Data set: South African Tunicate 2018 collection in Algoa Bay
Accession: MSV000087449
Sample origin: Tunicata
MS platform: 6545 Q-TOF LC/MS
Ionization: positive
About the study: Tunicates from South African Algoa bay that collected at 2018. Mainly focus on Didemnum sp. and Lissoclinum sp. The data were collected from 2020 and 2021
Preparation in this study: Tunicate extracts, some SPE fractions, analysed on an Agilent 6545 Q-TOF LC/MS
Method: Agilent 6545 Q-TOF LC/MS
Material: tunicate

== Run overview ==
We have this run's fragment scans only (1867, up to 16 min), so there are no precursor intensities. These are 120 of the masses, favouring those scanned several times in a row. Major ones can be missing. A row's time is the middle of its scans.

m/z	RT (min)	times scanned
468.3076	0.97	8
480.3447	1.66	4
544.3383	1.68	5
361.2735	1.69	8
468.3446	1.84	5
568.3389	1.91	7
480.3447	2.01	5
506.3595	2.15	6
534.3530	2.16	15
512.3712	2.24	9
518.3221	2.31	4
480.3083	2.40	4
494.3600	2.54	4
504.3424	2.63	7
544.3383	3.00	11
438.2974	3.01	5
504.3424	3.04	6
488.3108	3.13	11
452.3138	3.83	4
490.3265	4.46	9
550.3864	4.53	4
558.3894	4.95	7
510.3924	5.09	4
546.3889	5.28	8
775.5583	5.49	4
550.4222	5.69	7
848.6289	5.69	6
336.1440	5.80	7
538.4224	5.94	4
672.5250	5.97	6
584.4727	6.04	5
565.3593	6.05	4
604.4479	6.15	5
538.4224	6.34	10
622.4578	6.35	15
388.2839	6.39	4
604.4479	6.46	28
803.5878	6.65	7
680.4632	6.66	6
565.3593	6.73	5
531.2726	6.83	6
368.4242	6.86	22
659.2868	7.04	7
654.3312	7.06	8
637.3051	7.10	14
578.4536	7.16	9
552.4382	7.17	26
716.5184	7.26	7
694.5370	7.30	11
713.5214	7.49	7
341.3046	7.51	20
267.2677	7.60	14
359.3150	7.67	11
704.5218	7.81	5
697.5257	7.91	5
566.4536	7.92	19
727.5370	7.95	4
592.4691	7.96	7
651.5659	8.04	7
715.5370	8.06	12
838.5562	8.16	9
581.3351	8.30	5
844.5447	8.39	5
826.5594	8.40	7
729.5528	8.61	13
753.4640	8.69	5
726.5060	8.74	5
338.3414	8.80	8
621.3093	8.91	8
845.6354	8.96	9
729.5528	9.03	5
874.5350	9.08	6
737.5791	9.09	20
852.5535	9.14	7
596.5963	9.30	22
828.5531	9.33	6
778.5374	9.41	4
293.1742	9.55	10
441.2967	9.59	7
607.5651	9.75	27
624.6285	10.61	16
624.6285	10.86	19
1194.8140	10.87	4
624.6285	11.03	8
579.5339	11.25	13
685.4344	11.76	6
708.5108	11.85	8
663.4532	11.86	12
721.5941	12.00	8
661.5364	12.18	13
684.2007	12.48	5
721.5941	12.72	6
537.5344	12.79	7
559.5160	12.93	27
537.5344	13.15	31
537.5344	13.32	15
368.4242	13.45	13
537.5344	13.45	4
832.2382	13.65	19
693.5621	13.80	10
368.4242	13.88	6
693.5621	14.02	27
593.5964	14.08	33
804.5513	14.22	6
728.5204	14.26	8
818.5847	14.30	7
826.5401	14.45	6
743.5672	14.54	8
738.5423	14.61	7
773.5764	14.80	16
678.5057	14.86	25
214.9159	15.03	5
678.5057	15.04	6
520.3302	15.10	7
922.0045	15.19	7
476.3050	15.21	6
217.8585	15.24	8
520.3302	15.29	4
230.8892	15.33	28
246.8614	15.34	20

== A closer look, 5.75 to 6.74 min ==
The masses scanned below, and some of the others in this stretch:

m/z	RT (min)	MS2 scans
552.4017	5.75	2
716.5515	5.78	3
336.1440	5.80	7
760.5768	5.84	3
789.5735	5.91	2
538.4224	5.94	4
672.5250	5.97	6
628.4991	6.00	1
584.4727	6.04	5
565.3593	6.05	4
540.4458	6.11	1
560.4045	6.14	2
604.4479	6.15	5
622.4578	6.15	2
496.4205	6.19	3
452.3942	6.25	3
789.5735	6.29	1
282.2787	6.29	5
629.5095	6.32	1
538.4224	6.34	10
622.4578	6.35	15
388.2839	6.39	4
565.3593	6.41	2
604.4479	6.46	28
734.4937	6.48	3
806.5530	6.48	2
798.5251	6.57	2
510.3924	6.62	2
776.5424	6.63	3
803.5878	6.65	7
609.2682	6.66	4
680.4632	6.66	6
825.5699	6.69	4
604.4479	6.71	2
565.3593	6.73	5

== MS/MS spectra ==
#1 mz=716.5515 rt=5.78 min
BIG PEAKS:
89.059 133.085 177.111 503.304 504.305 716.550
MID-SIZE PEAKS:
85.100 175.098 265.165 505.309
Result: Ion C36H78NO12+, likely [M+NH4]+ of C36H74O12; structure open.
Possible structures for C36H74O12 [M+NH4]+ (probability): CCCCCCCCCCCCCCOCCOCCOCCOCCOCCOCCOCCOCCOCCOCCOCCO (0.46); none of these (0.54)

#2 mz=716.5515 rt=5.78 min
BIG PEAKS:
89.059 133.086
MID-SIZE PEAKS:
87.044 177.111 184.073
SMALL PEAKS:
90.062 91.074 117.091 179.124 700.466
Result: Assigned product ions: 133.086 C6H13O3+, 117.091 C6H13O2+, 89.059 C4H9O2+, 87.044 C4H7O2+. Tentatively CCCCCCCCCCCCCCOCCOCCOCCOCCOCCOCCOCCOCCOCCOCCOCCO or a related isomer (C36H74O12, [M+NH4]+).

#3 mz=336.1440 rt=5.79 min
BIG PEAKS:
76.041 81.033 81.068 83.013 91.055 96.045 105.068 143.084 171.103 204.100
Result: Peaks explained: 91.055 C7H7+, 81.033 C5H5O+. Tentative composition C17H22NO6+.

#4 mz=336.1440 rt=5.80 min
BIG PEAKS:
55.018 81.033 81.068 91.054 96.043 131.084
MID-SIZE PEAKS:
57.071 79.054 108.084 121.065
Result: Fragment formulas: 96.043 C5H6NO+, 81.033 C5H5O+, 55.018 C3H3O+. Tentative composition C17H22NO6+.

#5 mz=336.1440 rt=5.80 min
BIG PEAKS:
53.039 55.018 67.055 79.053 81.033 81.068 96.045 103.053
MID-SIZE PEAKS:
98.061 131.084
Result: Fragments: 96.045 C5H6NO+, 81.033 C5H5O+, 67.055 C5H7+, 53.039 C4H5+. Ion C17H22NO6+, likely [M+H]+ of C17H21NO6; structure open.

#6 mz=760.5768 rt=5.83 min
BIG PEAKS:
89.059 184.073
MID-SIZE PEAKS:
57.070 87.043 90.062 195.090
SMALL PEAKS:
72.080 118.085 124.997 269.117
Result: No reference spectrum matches. No confident formula. Small ions: 118.085 C5H12NO2+, 89.059 C4H9O2+, 87.043 C4H7O2+, 72.080 C4H10N+, 57.070 C4H9+. Commonly read as 89.059 (polyethylene glycol unit), though other structures fit.

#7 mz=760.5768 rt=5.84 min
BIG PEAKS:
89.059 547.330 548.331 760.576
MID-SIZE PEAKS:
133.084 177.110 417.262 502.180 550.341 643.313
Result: Tentative composition C38H82NO13+. This scan alone may not settle the call.

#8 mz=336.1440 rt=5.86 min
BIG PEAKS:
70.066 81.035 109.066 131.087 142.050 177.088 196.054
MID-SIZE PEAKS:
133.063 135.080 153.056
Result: Tentative composition C17H22NO6+.

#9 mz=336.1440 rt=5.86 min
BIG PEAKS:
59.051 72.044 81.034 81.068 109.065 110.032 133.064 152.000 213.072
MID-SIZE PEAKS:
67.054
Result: The ion is C17H22NO6+. This scan alone may not settle the call.

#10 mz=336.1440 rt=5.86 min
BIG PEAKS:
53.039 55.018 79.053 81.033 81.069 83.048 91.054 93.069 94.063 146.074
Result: Fragments: 81.069 C6H9+, 81.033 C5H5O+, 55.018 C3H3O+, 53.039 C4H5+. Tentative composition C17H22NO6+.

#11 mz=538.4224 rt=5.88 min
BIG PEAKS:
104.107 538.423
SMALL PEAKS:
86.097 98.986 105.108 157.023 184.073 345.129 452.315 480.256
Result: Ion C28H61NO6P+, likely [M+H]+ of C28H60NO6P; structure open.

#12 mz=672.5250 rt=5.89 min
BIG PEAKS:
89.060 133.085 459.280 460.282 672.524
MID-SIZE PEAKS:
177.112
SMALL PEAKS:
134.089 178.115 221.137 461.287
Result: Ion C34H74NO11+, likely [M+NH4]+ of C34H70O11; structure open.
Possible structures for C34H70O11 [M+NH4]+ (probability): CCCCCCCCCCCCCCOCCOCCOCCOCCOCCOCCOCCOCCOCCOCCO (0.28); CCCCCCCCCCCCC(C)OCCOCCOCCOCCOCCOCCOCCOCCOCCOCCO (in silico) (0.05); none of these (0.67)

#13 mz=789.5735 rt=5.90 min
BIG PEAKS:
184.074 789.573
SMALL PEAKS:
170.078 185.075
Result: Tentative composition C42H82N2O9P+.

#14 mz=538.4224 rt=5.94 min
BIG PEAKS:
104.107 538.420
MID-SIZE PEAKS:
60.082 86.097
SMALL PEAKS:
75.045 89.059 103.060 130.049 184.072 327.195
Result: Ion C28H61NO6P+, likely [M+H]+ of C28H60NO6P; structure open.
Possible structures for C28H60NO6P [M+H]+ (probability): CC(C)CCCC(C)CCCC(C)CCCC(C)CCC(OP(=O)([O-])OCC[N+](C)(C)C)C(O)CO (0.06); CCCCCCCCCCCCCCCCCCOCC(COP(=O)([O-])OCC[N+](C)(C)C)OCC (0.05); CC(C)CCCC(C)CCCC(C)CCCC(C)CCOCC(O)COP(=O)([O-])OCC[N+](C)(C)C (in silico) (0.03); none of these (0.86)

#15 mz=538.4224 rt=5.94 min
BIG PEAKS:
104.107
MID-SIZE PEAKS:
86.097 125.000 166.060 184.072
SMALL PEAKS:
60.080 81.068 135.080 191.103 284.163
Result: The ion is C28H61NO6P+.

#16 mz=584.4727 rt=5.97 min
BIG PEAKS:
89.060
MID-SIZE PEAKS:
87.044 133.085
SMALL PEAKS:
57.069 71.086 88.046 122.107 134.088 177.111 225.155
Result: Peaks explained: 177.111 C8H17O4+, 133.085 C6H13O3+, 89.060 C4H9O2+, 87.044 C4H7O2+, 57.069 C4H9+. Ion C30H66NO9+, likely [M+NH4]+ of C30H62O9; structure open. Likely class: Organooxygen compounds.
Possible structures for C30H62O9 [M+NH4]+ (probability): CCCCCCCCCCCCCCOCCOCCOCCOCCOCCOCCOCCOCCO (0.45); none of these (0.55)

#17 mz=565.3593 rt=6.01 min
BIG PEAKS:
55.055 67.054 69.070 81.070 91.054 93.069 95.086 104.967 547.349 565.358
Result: C28H53O11+ fits the precursor's mass; [M+H]+ of C28H52O11. Structure not assigned.

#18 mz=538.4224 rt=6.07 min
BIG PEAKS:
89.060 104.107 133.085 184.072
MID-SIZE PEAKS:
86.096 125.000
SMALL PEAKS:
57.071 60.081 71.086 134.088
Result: The ion is C28H61NO6P+. Likely class: Glycerophospholipids.

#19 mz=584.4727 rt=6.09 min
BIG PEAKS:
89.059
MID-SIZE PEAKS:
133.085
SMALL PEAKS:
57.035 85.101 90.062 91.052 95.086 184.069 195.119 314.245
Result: Fragment formulas: 133.085 C6H13O3+, 89.059 C4H9O2+, 85.101 C6H13+. Ion C30H66NO9+, likely [M+NH4]+ of C30H62O9; structure open.
Possible structures for C30H62O9 [M+NH4]+ (probability): CCCCCCCCCCCCCCOCCOCCOCCOCCOCCOCCOCCOCCO (0.45); none of these (0.55)

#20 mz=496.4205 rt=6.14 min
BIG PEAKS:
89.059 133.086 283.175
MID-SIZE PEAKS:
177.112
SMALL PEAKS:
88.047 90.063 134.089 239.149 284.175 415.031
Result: Assigned product ions: 283.175 C12H27O7+, 239.149 C10H23O6+. Ion C26H58NO7+, likely [M+NH4]+ of C26H54O7; structure open. Likely class: Organooxygen compounds.

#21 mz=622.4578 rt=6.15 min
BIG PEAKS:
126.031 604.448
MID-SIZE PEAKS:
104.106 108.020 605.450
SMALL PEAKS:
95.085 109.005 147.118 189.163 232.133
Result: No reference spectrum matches. No confident formula. Losses from the precursor: H2O to 604.448. Small ions: 95.085 C7H11+.

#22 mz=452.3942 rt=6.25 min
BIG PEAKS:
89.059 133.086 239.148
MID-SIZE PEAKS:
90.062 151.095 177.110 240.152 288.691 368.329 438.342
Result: Ion C24H54NO6+, likely [M+NH4]+ of C24H50O6; structure open. This scan alone may not settle the call.
Possible structures for C24H50O6 [M+NH4]+ (probability): CCCCCCCCCCCCCCOCCOCCOCCOCCOCCO (0.38); none of these (0.62)

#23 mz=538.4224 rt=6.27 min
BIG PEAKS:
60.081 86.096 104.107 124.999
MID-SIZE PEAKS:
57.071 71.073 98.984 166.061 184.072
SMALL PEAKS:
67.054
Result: The ion is C28H61NO6P+.

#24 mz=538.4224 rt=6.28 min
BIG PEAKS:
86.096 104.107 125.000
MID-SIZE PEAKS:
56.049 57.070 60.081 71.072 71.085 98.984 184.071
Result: Peaks explained: 125.000 C2H6O4P+, 104.107 C5H14NO+, 86.096 C5H12N+, 60.081 C3H10N+. The ion is C28H61NO6P+. Likely class: Glycerophospholipids.

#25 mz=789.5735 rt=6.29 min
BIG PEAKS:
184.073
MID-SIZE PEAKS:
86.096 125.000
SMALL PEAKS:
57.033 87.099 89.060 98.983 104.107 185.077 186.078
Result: Tentative composition C42H82N2O9P+. This scan alone may not settle the call.

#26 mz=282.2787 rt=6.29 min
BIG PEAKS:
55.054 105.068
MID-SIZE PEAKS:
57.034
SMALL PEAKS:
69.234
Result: Peaks explained: 57.034 C3H5O+, 55.054 C4H7+. The ion is C18H36NO+.

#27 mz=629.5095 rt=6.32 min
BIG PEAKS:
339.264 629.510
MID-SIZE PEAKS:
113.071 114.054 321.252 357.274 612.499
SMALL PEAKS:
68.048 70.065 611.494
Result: Ion C35H69N2O7+, likely [M+H]+ of C35H68N2O7; structure open.

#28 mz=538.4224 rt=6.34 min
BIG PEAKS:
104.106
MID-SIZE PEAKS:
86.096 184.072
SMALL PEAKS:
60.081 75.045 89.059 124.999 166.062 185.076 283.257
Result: Assigned ions: 104.106 C5H14NO+, 86.096 C5H12N+, 60.081 C3H10N+. The ion is C28H61NO6P+. Likely class: Glycerophospholipids.

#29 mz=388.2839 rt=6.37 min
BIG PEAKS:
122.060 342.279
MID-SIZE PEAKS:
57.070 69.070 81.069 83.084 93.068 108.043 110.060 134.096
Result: The ion is C24H38NO3+.
Possible structures for C24H37NO3 [M+H]+ (probability): CC(C)CN1CC2=C(CCC3C2(C)CCC2C(C)(C(=O)O)CCCC23C)C1=O (0.08); CC(C)CN1CC2=C(C1=O)C1(C)CCC3C(C)(C(=O)O)CCCC3(C)C1CC2 (0.05); none of these (0.87)

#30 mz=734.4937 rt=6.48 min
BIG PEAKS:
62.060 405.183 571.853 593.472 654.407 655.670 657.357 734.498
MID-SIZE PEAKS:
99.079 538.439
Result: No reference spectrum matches. No confident formula. Losses from the precursor: C2H8NO4P to 593.472. Small ions: 62.060 C2H8NO+.

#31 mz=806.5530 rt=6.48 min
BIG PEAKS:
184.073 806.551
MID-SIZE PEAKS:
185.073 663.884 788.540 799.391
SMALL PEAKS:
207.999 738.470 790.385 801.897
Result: Peaks explained: 788.540 C42H79NO10P+, 207.999 C5H7NO6P+. Tentative composition C42H81NO11P+. Likely class: Glycerophospholipids.

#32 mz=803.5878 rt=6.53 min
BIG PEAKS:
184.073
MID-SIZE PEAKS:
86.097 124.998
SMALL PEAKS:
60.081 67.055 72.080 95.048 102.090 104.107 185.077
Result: Tentative composition C43H84N2O9P+. This scan alone may not settle the call.

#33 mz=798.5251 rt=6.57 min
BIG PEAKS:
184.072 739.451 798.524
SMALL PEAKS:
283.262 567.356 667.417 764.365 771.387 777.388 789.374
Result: Ion C43H77NO10P+, likely [M+H]+ of C43H76NO10P; structure open. Likely class: Glycerophospholipids. This scan alone may not settle the call.

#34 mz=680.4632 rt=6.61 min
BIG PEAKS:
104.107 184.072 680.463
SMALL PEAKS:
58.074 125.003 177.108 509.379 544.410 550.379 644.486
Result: [M+H]+ of PC O-30:6, C38H66NO7P (rule-based lipid annotation).

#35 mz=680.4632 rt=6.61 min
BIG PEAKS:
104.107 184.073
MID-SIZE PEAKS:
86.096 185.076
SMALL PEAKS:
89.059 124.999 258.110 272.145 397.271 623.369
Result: Fragment formulas: 258.110 C8H21NO6P+, 124.999 C2H6O4P+, 104.107 C5H14NO+, 86.096 C5H12N+. [M+H]+ of PC O-30:6, C38H66NO7P (rule-based lipid annotation).

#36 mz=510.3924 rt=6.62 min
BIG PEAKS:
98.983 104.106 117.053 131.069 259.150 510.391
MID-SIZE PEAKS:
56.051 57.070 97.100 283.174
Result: Tentative composition C26H57NO6P+.

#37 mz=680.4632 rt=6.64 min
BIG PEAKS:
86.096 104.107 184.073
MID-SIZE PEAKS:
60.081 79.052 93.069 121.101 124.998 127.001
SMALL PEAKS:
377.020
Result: [M+H]+ of PC O-30:6, C38H66NO7P (rule-based lipid annotation).

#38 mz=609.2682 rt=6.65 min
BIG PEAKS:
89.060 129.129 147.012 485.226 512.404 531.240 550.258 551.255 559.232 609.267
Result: Tentative composition C35H37N4O6+. This scan alone may not settle the call.

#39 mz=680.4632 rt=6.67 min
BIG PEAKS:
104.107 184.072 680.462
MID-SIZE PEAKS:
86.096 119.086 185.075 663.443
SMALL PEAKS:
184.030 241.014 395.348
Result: Fragment formulas: 104.107 C5H14NO+, 86.096 C5H12N+. ether phosphatidylcholine; PC O-30:6; C38H66NO7P; [M+H]+.

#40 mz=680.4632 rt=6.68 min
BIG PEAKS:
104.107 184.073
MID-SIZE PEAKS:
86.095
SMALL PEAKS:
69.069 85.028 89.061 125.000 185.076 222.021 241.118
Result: [M+H]+ of PC O-30:6, C38H66NO7P (rule-based lipid annotation).

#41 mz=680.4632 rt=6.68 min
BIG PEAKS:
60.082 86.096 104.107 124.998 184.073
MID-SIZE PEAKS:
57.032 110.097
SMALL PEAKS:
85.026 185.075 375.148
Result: Fragment formulas: 110.097 C7H12N+, 104.107 C5H14NO+, 86.096 C5H12N+. ether phosphatidylcholine; PC O-30:6; C38H66NO7P; [M+H]+. Sum composition; the individual chains are not resolved.

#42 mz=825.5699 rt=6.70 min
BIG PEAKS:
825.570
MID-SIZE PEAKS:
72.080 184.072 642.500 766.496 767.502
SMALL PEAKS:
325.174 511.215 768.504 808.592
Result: Tentative composition C43H83N2NaO9P+. This scan alone may not settle the call.

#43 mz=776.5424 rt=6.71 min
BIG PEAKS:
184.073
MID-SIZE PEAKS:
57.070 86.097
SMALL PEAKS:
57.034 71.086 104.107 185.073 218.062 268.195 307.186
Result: Fragments: 86.097 C5H12N+, 71.086 C5H11+, 57.070 C4H9+, 57.034 C3H5O+. Likely the lipid PS 35:1 (C41H78NO10P, [M+H]+).

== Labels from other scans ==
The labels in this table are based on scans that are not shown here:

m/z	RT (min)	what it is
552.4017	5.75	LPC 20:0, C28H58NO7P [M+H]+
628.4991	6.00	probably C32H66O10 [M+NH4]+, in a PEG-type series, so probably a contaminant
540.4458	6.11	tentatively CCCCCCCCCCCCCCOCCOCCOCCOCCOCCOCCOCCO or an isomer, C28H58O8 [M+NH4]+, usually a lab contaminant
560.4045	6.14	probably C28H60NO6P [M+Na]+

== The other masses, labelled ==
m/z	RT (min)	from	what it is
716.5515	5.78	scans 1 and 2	tentatively CCCCCCCCCCCCCCOCCOCCOCCOCCOCCOCCOCCOCCOCCOCCOCCO or an isomer, C36H74O12 [M+NH4]+, usually a lab contaminant
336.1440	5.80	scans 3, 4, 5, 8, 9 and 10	probably C17H21NO6 [M+H]+
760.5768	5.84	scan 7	tentatively C38H82NO13+, in a PEG-type series, so probably a contaminant
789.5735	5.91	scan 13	tentatively C42H82N2O9P+
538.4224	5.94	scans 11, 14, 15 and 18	probably C28H60NO6P [M+H]+
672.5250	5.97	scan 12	probably C34H70O11 [M+NH4]+, in a PEG-type series, so probably a contaminant
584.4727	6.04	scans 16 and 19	probably C30H62O9 [M+NH4]+, in a PEG-type series, so probably a contaminant
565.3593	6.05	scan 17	probably C28H52O11 [M+H]+
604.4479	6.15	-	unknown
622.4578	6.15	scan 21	unknown
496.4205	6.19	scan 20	probably C26H54O7 [M+NH4]+, in a PEG-type series, so probably a contaminant
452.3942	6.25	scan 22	probably C24H50O6 [M+NH4]+, in a PEG-type series, so probably a contaminant
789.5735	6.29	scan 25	tentatively C42H82N2O9P+
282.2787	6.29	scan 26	C18H36NO+
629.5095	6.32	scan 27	probably C35H68N2O7 [M+H]+
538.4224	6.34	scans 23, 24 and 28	C28H61NO6P+
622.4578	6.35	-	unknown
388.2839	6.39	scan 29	C24H38NO3+
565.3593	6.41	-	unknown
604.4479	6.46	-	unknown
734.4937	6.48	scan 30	unknown
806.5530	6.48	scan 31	tentatively C42H81NO11P+
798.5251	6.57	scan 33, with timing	probably C43H76NO10P [M+H]+, though it may just be [M+Na]+ of the molecule that gives 776.5424 (likely PS 35:1)
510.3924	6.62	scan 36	tentatively C26H57NO6P+
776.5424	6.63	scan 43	likely PS 35:1, C41H78NO10P [M+H]+
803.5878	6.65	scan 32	tentatively C43H84N2O9P+
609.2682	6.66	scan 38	tentatively C35H37N4O6+
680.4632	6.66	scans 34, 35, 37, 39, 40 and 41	PC O-30:6, C38H66NO7P [M+H]+
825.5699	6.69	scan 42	tentatively C43H83N2NaO9P+
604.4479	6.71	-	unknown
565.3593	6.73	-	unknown